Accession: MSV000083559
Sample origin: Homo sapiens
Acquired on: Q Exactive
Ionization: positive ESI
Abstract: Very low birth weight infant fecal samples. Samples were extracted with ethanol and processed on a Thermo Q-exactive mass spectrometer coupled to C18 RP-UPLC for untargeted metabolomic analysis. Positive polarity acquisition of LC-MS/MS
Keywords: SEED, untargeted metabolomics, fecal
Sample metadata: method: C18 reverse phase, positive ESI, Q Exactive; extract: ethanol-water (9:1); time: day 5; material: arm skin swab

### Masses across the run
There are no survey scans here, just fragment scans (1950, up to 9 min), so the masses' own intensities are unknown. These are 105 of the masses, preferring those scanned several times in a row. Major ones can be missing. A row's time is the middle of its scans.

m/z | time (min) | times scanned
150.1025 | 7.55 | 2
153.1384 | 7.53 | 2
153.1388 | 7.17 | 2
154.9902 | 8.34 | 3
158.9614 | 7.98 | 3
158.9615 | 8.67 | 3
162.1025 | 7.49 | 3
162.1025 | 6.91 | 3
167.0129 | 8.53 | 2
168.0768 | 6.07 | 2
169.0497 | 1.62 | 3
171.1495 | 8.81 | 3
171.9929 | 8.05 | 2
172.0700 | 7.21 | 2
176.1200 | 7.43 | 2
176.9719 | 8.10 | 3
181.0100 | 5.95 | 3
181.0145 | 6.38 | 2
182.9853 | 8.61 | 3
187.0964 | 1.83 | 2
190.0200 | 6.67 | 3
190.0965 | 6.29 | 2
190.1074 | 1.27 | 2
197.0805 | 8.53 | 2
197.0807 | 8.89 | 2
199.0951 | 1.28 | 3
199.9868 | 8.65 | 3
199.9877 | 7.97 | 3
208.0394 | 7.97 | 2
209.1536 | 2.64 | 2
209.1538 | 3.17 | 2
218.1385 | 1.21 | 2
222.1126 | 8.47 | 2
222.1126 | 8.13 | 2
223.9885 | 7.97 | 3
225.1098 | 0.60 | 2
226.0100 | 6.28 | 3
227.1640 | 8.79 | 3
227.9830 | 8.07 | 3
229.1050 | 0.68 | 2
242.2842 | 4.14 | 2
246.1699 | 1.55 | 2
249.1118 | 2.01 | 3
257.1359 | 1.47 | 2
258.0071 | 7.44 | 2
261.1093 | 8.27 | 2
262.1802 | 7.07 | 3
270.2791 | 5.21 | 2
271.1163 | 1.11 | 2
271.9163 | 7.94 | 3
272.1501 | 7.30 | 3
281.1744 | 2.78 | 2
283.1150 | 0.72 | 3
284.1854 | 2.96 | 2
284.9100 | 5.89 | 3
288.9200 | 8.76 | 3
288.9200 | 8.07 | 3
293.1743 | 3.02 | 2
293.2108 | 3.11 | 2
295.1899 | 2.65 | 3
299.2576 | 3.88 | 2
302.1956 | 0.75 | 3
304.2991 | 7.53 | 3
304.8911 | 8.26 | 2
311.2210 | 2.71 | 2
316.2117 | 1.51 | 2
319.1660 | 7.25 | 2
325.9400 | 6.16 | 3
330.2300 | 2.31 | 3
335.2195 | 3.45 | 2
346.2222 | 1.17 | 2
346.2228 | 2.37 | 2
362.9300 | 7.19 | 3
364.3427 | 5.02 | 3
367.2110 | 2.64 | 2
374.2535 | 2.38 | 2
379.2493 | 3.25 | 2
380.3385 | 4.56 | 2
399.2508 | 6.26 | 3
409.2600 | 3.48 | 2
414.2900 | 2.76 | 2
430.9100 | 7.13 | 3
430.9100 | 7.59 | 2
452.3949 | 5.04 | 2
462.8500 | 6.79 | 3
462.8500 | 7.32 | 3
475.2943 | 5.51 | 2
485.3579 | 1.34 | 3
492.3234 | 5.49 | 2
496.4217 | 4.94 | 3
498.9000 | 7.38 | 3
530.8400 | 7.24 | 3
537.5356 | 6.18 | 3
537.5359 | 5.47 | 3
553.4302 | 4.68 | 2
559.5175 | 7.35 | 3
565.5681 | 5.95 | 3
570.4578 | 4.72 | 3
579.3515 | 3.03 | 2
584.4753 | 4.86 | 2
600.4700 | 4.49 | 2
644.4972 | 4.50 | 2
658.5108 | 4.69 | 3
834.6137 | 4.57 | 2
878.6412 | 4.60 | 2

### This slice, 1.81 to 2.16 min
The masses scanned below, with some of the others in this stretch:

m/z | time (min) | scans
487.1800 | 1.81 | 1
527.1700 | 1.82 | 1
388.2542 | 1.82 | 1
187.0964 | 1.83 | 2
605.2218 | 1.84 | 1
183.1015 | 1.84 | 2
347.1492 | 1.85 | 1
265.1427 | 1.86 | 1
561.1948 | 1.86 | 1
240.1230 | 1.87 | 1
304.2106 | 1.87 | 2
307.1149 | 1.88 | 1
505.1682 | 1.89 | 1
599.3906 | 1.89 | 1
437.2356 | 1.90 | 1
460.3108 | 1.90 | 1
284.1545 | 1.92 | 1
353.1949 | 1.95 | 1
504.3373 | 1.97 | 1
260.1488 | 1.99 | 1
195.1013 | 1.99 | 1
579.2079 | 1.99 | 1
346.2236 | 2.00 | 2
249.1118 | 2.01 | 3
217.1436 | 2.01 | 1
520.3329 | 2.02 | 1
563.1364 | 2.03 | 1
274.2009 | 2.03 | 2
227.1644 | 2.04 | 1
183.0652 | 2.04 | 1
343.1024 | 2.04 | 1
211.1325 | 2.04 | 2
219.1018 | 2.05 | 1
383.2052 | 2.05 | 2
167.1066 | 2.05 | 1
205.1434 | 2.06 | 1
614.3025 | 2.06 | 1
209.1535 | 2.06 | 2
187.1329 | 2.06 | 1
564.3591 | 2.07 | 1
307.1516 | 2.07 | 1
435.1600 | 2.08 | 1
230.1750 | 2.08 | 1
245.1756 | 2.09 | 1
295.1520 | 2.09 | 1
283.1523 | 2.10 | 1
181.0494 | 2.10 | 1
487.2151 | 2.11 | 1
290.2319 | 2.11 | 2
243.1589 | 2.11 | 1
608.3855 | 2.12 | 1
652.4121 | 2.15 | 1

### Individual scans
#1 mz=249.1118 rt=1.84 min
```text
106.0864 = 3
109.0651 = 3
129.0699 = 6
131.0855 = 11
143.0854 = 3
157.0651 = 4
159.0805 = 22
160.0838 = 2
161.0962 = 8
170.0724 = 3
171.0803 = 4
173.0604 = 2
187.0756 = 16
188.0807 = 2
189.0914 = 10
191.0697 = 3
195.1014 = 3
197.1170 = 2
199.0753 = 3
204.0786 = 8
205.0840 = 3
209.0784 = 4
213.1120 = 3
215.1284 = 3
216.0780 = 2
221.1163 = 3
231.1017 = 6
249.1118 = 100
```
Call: The ion is C14H17O4+. Confidence 1.00.
Fragment ions: 249.1118 C14H17O4+ precursor; 231.1017 C14H15O3+; 221.1163 C13H17O3+; 216.0780 C13H12O3+•; 204.0786 C12H12O3+•; 199.0753 C13H11O2+; 195.1014 C11H15O3+; 191.0697 C11H11O3+; 189.0914 C12H13O2+; 187.0756 C12H11O2+; 173.0604 C11H9O2+; 171.0803 C12H11O+; 170.0724 C12H10O+•; 161.0962 C11H13O+; 159.0805 C11H11O+; 157.0651 C11H9O+; 143.0854 C11H11+; 131.0855 C10H11+; 129.0699 C10H9+; 109.0651 C7H9O+

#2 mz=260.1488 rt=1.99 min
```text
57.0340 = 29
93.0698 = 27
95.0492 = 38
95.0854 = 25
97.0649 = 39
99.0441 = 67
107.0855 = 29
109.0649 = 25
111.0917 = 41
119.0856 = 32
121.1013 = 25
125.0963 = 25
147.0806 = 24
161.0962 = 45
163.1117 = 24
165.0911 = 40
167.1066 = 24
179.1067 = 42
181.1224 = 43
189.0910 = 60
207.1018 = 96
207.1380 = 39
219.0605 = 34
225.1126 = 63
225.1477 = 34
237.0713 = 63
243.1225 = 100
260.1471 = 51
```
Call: Ion C12H22NO5+, likely [M+NH4]+ of C12H18O5; structure open. Confidence 0.96.
Fragment ions: 260.1471 C12H22NO5+ precursor; 243.1225 C12H19O5+; 225.1126 C12H17O4+; 207.1018 C12H15O3+; 189.0910 C12H13O2+; 181.1224 C11H17O2+; 179.1067 C11H15O2+; 167.1066 C10H15O2+; 165.0911 C10H13O2+; 163.1117 C11H15O+; 161.0962 C11H13O+; 147.0806 C10H11O+; 125.0963 C8H13O+; 121.1013 C9H13+; 119.0856 C9H11+; 109.0649 C7H9O+; 107.0855 C8H11+; 99.0441 C5H7O2+; 97.0649 C6H9O+; 95.0854 C7H11+; 95.0492 C6H7O+; 93.0698 C7H9+; 57.0340 C3H5O+

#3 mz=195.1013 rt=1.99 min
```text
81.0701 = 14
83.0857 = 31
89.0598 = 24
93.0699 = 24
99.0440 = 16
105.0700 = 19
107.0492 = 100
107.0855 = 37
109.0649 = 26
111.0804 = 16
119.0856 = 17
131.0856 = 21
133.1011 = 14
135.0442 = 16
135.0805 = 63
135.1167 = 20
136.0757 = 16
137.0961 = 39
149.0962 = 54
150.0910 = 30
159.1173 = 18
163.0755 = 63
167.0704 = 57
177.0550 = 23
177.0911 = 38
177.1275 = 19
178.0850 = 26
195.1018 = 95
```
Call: The ion is C11H15O3+. Confidence 0.92.
Fragment ions: 195.1018 C11H15O3+ precursor; 177.0911 C11H13O2+; 167.0704 C9H11O3+; 163.0755 C10H11O2+; 149.0962 C10H13O+; 137.0961 C9H13O+; 135.0805 C9H11O+; 135.0442 C8H7O2+; 133.1011 C10H13+; 131.0856 C10H11+; 119.0856 C9H11+; 111.0804 C7H11O+; 109.0649 C7H9O+; 107.0855 C8H11+; 107.0492 C7H7O+; 105.0700 C8H9+; 99.0440 C5H7O2+; 93.0699 C7H9+; 83.0857 C6H11+; 81.0701 C6H9+

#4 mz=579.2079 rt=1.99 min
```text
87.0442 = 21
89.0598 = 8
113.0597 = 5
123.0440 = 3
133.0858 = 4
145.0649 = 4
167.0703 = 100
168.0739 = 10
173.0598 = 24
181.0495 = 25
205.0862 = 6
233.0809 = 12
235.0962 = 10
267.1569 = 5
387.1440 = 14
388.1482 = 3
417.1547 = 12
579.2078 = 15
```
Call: The ion is C28H35O13+. Confidence 1.00.
Fragment ions: 579.2078 C28H35O13+ precursor; 417.1547 C22H25O8+; 387.1440 C21H23O7+; 235.0962 C13H15O4+; 233.0809 C13H13O4+; 205.0862 C12H13O3+; 181.0495 C9H9O4+; 173.0598 C11H9O2+; 167.0703 C9H11O3+; 113.0597 C6H9O2+; 89.0598 C4H9O2+; 87.0442 C4H7O2+
Candidates for C28H36O14 [M+H-H2O]+, with the chance of each: COc1cc(C2OCC3(OC4OC(CO)C(O)C(O)C4O)C(c4cc(OC)c(O)c(OC)c4)OCC23)cc(OC)c1O, p=0.15; other, p=0.85

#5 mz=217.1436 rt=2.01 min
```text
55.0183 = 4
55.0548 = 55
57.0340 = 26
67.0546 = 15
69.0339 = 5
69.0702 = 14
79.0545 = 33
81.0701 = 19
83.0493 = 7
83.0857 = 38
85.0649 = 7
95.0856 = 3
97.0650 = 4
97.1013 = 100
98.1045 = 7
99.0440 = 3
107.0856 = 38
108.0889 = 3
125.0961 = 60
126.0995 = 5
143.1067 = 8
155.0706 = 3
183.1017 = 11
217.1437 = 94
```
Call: The ion is C11H21O4+. Confidence 1.00.
Fragment ions: 217.1437 C11H21O4+ precursor; 183.1017 C10H15O3+; 143.1067 C8H15O2+; 125.0961 C8H13O+; 107.0856 C8H11+; 97.1013 C7H13+; 85.0649 C5H9O+; 83.0857 C6H11+; 83.0493 C5H7O+; 81.0701 C6H9+; 79.0545 C6H7+; 69.0702 C5H9+; 69.0339 C4H5O+; 67.0546 C5H7+; 57.0340 C3H5O+; 55.0548 C4H7+; 55.0183 C3H3O+

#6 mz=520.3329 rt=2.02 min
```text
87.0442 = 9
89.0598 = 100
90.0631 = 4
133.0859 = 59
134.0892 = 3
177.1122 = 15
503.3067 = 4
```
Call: [M+NH4]+, C22H46O12, OCCOCCOCCOCCOCCOCCOCCOCCOCCOCCOCCO, undecaethylene glycol [level 2] A positional isomer or stereoisomer could give the same spectrum.
Fragment ions: 503.3067 C22H47O12+; 177.1122 C8H17O4+ (piece *CCOCCOCCOCCO); 133.0859 C6H13O3+ (piece *CCOCCOCCO); 89.0598 C4H9O2+ (piece *CCOCCO); 87.0442 C4H7O2+

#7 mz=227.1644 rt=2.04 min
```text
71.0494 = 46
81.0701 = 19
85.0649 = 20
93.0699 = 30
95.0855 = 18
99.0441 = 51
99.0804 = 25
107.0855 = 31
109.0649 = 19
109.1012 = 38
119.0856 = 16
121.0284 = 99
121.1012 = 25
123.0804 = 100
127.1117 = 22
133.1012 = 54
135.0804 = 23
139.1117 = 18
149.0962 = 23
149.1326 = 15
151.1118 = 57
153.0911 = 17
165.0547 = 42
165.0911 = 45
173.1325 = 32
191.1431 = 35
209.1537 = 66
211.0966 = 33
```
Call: Ion C13H23O3+, likely [M+H]+ of C13H22O3; structure open. Confidence 0.98.
Fragment ions: 209.1537 C13H21O2+; 191.1431 C13H19O+; 173.1325 C13H17+; 165.0911 C10H13O2+; 153.0911 C9H13O2+; 151.1118 C10H15O+; 149.1326 C11H17+; 149.0962 C10H13O+; 139.1117 C9H15O+; 133.1012 C10H13+; 127.1117 C8H15O+; 123.0804 C8H11O+; 121.1012 C9H13+; 119.0856 C9H11+; 109.1012 C8H13+; 109.0649 C7H9O+; 107.0855 C8H11+; 99.0804 C6H11O+; 99.0441 C5H7O2+; 95.0855 C7H11+; 93.0699 C7H9+; 85.0649 C5H9O+; 81.0701 C6H9+; 71.0494 C4H7O+

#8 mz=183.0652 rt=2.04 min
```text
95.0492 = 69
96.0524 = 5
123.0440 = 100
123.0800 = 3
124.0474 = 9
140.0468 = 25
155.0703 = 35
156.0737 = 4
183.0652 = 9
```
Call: Ion C9H11O4+, likely [M+H]+ of C9H10O4; structure open. Confidence 0.97.
Fragment ions: 183.0652 C9H11O4+ precursor; 155.0703 C8H11O3+; 140.0468 C7H8O3+•; 123.0440 C7H7O2+; 95.0492 C6H7O+
Candidates for C9H10O4 [M+H]+, with the chance of each: Syringaldehyde, COc1cc(C=O)cc(OC)c1O, p=0.29; 5-hydroxy-2,4-dimethoxybenzaldehyde, COc1cc(OC)c(C=O)cc1O, p=0.03; 4-hydroxy-2,5-dimethoxybenzaldehyde, COc1cc(C=O)c(OC)cc1O, p=0.03; other, p=0.65

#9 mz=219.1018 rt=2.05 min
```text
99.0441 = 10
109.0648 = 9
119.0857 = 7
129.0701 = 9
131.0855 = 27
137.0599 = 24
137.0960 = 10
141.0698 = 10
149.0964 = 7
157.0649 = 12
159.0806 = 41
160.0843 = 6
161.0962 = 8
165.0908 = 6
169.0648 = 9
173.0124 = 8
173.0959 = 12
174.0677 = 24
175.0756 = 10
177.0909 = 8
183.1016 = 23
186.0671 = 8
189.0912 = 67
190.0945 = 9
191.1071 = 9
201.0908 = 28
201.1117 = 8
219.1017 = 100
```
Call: The ion is C13H15O3+. Confidence 1.00.
Fragment ions: 219.1017 C13H15O3+ precursor; 201.0908 C13H13O2+; 191.1071 C12H15O2+; 189.0912 C12H13O2+; 186.0671 C12H10O2+•; 177.0909 C11H13O2+; 175.0756 C11H11O2+; 174.0677 C11H10O2+•; 173.0959 C12H13O+; 169.0648 C12H9O+; 165.0908 C10H13O2+; 161.0962 C11H13O+; 159.0806 C11H11O+; 157.0649 C11H9O+; 149.0964 C10H13O+; 141.0698 C11H9+; 137.0960 C9H13O+; 137.0599 C8H9O2+; 131.0855 C10H11+; 129.0701 C10H9+; 119.0857 C9H11+; 109.0648 C7H9O+; 99.0441 C5H7O2+

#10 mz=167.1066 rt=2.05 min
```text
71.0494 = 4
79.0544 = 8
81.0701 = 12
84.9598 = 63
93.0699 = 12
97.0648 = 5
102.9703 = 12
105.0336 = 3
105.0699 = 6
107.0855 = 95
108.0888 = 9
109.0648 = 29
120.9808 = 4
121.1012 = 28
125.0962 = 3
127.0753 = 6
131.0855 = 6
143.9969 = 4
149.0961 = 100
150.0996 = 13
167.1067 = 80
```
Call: The ion is C10H15O2+. Confidence 1.00.
Fragment ions: 167.1067 C10H15O2+ precursor; 149.0961 C10H13O+; 131.0855 C10H11+; 127.0753 C7H11O2+; 121.1012 C9H13+; 109.0648 C7H9O+; 107.0855 C8H11+; 105.0699 C8H9+; 97.0648 C6H9O+; 93.0699 C7H9+; 81.0701 C6H9+; 79.0544 C6H7+; 71.0494 C4H7O+

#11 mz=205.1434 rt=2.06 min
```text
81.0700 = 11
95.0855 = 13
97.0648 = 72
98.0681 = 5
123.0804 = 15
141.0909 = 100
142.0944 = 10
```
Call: Ion C10H21O4+, likely [M+H]+ of C10H20O4; structure open. Confidence 0.99.
Fragment ions: 141.0909 C8H13O2+; 123.0804 C8H11O+; 97.0648 C6H9O+; 95.0855 C7H11+; 81.0700 C6H9+

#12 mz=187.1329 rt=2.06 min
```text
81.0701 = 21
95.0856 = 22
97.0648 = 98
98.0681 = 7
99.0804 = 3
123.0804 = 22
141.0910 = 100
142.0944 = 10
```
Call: Elutes with scan 11, and the two masses fit one molecule, C10H20O4, as [M+H]+ there and [M+H-H2O]+ here. So this ion is probably C10H19O3+.
Fragment ions: 141.0910 C8H13O2+; 123.0804 C8H11O+; 97.0648 C6H9O+; 95.0856 C7H11+; 81.0701 C6H9+
Candidates for C10H18O3 [M+H]+, with the chance of each: ethyl 3-(oxan-3-yl)propanoate, CCOC(=O)CCC1CCCOC1, p=0.09; ethyl 2-(2-methyloxan-4-yl)acetate, CCOC(=O)CC1CCOC(C)C1, p=0.04; other, p=0.87

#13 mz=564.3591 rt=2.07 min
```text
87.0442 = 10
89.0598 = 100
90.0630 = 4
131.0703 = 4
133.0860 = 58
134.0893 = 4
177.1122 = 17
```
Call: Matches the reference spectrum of dodecaethylene glycol. Formula C24H50O13, ion [M+NH4]+, structure OCCOCCOCCOCCOCCOCCOCCOCCOCCOCCOCCOCCO.
Fragment ions: 177.1122 C8H17O4+ (piece *CCOCCOCCOCCO); 133.0860 C6H13O3+ (piece *CCOCCOCCO); 131.0703 C6H11O3+; 89.0598 C4H9O2+ (piece *CCOCCO); 87.0442 C4H7O2+

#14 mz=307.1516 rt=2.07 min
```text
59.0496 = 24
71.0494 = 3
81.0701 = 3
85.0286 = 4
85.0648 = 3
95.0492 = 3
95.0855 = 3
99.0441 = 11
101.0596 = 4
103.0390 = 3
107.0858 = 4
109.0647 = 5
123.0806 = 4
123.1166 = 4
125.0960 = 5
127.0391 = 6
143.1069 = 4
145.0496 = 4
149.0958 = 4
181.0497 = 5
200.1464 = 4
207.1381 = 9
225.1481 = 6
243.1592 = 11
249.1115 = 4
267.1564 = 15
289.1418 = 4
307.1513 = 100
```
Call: Ion C15H24NaO5+, likely [M+Na]+ of C15H24O5; structure open. Confidence 0.98.
Fragment ions: 307.1513 C15H24NaO5+ precursor; 289.1418 C15H22NaO4+; 243.1592 C13H23O4+; 225.1481 C13H21O3+; 207.1381 C13H19O2+; 181.0497 C9H9O4+; 149.0958 C10H13O+; 145.0496 C6H9O4+; 143.1069 C8H15O2+; 127.0391 C6H7O3+; 125.0960 C8H13O+; 123.1166 C9H15+; 123.0806 C8H11O+; 109.0647 C7H9O+; 107.0858 C8H11+; 103.0390 C4H7O3+; 101.0596 C5H9O2+; 99.0441 C5H7O2+; 95.0855 C7H11+; 95.0492 C6H7O+; 85.0648 C5H9O+; 85.0286 C4H5O2+; 81.0701 C6H9+; 71.0494 C4H7O+; 59.0496 C3H7O+

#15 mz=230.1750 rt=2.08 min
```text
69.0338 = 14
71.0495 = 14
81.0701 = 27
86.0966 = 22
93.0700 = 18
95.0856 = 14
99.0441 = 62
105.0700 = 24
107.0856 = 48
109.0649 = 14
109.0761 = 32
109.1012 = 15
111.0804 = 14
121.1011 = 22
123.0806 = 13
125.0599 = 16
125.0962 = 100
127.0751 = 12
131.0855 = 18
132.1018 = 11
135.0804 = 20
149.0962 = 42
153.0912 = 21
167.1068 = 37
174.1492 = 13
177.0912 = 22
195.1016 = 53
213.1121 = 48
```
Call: The ion is C12H24NO3+. Confidence 1.00.
Fragment ions: 174.1492 C9H20NO2+; 167.1068 C10H15O2+; 153.0912 C9H13O2+; 149.0962 C10H13O+; 135.0804 C9H11O+; 132.1018 C6H14NO2+; 131.0855 C10H11+; 127.0751 C7H11O2+; 125.0962 C8H13O+; 125.0599 C7H9O2+; 123.0806 C8H11O+; 121.1011 C9H13+; 111.0804 C7H11O+; 109.1012 C8H13+; 109.0649 C7H9O+; 107.0856 C8H11+; 105.0700 C8H9+; 99.0441 C5H7O2+; 95.0856 C7H11+; 93.0700 C7H9+; 86.0966 C5H12N+; 81.0701 C6H9+; 71.0495 C4H7O+; 69.0338 C4H5O+

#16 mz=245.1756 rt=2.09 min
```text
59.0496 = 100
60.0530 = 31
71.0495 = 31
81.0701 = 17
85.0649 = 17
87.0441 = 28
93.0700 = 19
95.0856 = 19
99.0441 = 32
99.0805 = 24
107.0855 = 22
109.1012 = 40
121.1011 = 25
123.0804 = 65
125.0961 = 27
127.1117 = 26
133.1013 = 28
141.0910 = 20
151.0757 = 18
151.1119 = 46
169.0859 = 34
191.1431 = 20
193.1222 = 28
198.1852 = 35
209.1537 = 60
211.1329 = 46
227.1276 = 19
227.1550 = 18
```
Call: Ion C13H25O4+, likely [M+H]+ of C13H24O4; structure open. Confidence 0.96.
Fragment ions: 211.1329 C12H19O3+; 209.1537 C13H21O2+; 193.1222 C12H17O2+; 191.1431 C13H19O+; 151.1119 C10H15O+; 141.0910 C8H13O2+; 133.1013 C10H13+; 127.1117 C8H15O+; 125.0961 C8H13O+; 123.0804 C8H11O+; 121.1011 C9H13+; 109.1012 C8H13+; 107.0855 C8H11+; 99.0805 C6H11O+; 99.0441 C5H7O2+; 95.0856 C7H11+; 93.0700 C7H9+; 87.0441 C4H7O2+; 85.0649 C5H9O+; 81.0701 C6H9+; 71.0495 C4H7O+; 59.0496 C3H7O+

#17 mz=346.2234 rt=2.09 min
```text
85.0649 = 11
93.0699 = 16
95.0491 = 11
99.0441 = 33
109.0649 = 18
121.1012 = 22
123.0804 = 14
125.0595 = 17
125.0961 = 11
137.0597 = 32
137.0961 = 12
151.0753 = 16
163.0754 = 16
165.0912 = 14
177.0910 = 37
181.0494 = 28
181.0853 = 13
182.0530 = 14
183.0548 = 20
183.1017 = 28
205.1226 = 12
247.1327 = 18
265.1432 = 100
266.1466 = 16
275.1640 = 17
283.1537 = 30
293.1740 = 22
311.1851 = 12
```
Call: Ion C17H32NO6+, likely [M+NH4]+ of C17H28O6; structure open. Confidence 0.96.
Fragment ions: 311.1851 C17H27O5+; 293.1740 C17H25O4+; 283.1537 C15H23O5+; 275.1640 C17H23O3+; 265.1432 C15H21O4+; 247.1327 C15H19O3+; 183.1017 C10H15O3+; 181.0853 C10H13O3+; 181.0494 C9H9O4+; 177.0910 C11H13O2+; 165.0912 C10H13O2+; 163.0754 C10H11O2+; 151.0753 C9H11O2+; 137.0961 C9H13O+; 137.0597 C8H9O2+; 125.0961 C8H13O+; 125.0595 C7H9O2+; 123.0804 C8H11O+; 121.1012 C9H13+; 109.0649 C7H9O+; 99.0441 C5H7O2+; 95.0491 C6H7O+; 93.0699 C7H9+; 85.0649 C5H9O+

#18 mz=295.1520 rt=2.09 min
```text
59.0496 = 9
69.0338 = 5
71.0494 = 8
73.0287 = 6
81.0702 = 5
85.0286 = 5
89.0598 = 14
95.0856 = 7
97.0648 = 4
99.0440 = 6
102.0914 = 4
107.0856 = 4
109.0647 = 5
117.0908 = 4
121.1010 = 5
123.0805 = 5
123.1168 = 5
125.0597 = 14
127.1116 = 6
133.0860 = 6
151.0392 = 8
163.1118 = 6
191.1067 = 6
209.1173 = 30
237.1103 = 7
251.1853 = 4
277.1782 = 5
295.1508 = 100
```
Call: The ion is C14H24NaO5+. This ion alone may not settle the call. Confidence 0.91.
Fragment ions: 295.1508 C14H24NaO5+ precursor; 237.1103 C11H18NaO4+; 209.1173 C12H17O3+; 191.1067 C12H15O2+; 163.1118 C11H15O+; 151.0392 C8H7O3+; 133.0860 C6H13O3+; 127.1116 C8H15O+; 125.0597 C7H9O2+; 123.1168 C9H15+; 123.0805 C8H11O+; 121.1010 C9H13+; 117.0908 C6H13O2+; 109.0647 C7H9O+; 107.0856 C8H11+; 99.0440 C5H7O2+; 97.0648 C6H9O+; 95.0856 C7H11+; 89.0598 C4H9O2+; 85.0286 C4H5O2+; 81.0702 C6H9+; 73.0287 C3H5O2+; 71.0494 C4H7O+; 69.0338 C4H5O+; 59.0496 C3H7O+

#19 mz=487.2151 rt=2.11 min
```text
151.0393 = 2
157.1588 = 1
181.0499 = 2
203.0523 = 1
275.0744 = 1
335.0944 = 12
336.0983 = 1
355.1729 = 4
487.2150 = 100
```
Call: Ion C21H36NaO11+, likely [M+Na]+ of C21H36O11; structure open. Confidence 0.98.
Fragment ions: 487.2150 C21H36NaO11+ precursor; 355.1729 C16H28NaO7+; 335.0944 C11H20NaO10+; 203.0523 C6H12NaO6+; 181.0499 C9H9O4+; 157.1588 C10H21O+; 151.0393 C8H7O3+

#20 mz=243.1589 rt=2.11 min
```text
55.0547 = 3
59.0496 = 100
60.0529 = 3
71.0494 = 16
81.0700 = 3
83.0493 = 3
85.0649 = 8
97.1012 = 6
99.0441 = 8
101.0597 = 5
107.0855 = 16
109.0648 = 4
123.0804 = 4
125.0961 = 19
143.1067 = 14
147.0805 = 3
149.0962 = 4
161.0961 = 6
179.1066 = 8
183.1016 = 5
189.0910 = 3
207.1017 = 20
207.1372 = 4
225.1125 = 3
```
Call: The ion is C13H23O4+. Confidence 0.96.
Fragment ions: 207.1372 C13H19O2+; 183.1016 C10H15O3+; 179.1066 C11H15O2+; 161.0961 C11H13O+; 143.1067 C8H15O2+; 125.0961 C8H13O+; 107.0855 C8H11+; 101.0597 C5H9O2+; 99.0441 C5H7O2+; 97.1012 C7H13+; 85.0649 C5H9O+; 71.0494 C4H7O+; 59.0496 C3H7O+

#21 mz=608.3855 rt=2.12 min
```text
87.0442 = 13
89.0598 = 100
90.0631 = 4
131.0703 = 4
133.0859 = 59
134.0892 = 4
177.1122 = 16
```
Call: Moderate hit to HO-PEG13-OH, C(COCCOCCO)OCCOCCOCCOCCOCCOCCOCCOCCOCCOCCO; C26H54O14 as [M+NH4]+. The formula is firmer than the structure.
Fragment ions: 177.1122 C8H17O4+; 133.0859 C6H13O3+; 89.0598 C4H9O2+; 87.0442 C4H7O2+

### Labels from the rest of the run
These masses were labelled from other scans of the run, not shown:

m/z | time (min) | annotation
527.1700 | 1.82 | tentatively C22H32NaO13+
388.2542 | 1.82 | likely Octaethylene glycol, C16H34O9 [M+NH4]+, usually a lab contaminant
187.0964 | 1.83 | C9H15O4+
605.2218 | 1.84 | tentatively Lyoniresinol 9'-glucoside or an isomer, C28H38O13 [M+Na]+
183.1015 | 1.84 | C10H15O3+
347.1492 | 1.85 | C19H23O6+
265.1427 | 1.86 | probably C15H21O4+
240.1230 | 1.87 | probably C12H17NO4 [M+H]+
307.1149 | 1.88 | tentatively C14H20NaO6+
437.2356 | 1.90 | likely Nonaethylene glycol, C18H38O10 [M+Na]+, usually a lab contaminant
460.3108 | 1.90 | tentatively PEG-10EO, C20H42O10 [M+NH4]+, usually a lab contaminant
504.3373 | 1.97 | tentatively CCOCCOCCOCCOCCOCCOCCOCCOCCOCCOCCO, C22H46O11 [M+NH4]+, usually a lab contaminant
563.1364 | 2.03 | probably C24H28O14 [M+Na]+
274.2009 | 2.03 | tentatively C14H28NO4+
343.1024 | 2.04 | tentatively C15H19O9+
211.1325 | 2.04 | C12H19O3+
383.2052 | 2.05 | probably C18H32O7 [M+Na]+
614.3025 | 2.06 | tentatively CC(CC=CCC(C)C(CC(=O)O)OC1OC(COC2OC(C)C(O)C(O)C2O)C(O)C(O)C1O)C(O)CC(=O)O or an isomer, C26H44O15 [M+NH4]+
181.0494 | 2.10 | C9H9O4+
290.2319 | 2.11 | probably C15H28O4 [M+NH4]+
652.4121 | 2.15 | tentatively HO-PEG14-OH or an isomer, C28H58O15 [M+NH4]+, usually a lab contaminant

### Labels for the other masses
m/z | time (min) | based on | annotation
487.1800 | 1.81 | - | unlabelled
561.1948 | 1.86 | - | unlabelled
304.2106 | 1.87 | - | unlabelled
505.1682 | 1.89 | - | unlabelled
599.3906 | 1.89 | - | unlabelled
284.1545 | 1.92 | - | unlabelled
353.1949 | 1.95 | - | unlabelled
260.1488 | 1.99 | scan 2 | probably C12H18O5 [M+NH4]+
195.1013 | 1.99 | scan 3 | C11H15O3+
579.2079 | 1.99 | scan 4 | C28H35O13+
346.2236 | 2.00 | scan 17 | probably C17H28O6 [M+NH4]+
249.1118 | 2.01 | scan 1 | C14H17O4+
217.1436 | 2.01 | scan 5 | C11H21O4+
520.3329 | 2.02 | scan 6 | putatively undecaethylene glycol, C22H46O12 [M+NH4]+, usually a lab contaminant
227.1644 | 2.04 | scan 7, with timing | probably [M+H-H2O]+ of the molecule that gives 245.1756 (C13H24O4)
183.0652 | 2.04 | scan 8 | probably C9H10O4 [M+H]+
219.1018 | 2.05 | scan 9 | C13H15O3+
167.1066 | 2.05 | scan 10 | C10H15O2+
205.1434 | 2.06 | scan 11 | probably C10H20O4 [M+H]+
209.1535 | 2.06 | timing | probably [M+H-2H2O]+ of the molecule that gives 245.1756 (C13H24O4)
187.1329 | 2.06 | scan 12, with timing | probably [M+H-H2O]+ of the molecule that gives 205.1434 (C10H20O4)
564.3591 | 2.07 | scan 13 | putatively dodecaethylene glycol, C24H50O13 [M+NH4]+, usually a lab contaminant
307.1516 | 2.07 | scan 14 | probably C15H24O5 [M+Na]+
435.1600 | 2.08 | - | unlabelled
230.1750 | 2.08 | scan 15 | C12H24NO3+
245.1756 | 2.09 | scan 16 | probably C13H24O4 [M+H]+
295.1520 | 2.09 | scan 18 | probably C14H24NaO5+
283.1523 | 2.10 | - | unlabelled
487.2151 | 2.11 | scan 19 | probably C21H36O11 [M+Na]+
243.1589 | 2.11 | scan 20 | C13H23O4+
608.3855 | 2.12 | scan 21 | tentatively HO-PEG13-OH or an isomer, C26H54O14 [M+NH4]+, usually a lab contaminant

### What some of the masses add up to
- At 2.06 min, 2 masses probably come from one molecule, C10H20O4: 205.1434 [M+H]+ and 187.1329 [M+H-H2O]+.
- At 2.09 min, 3 masses probably come from one molecule, C13H24O4: 245.1756 [M+H]+, 227.1644 [M+H-H2O]+ and 209.1535 [M+H-2H2O]+.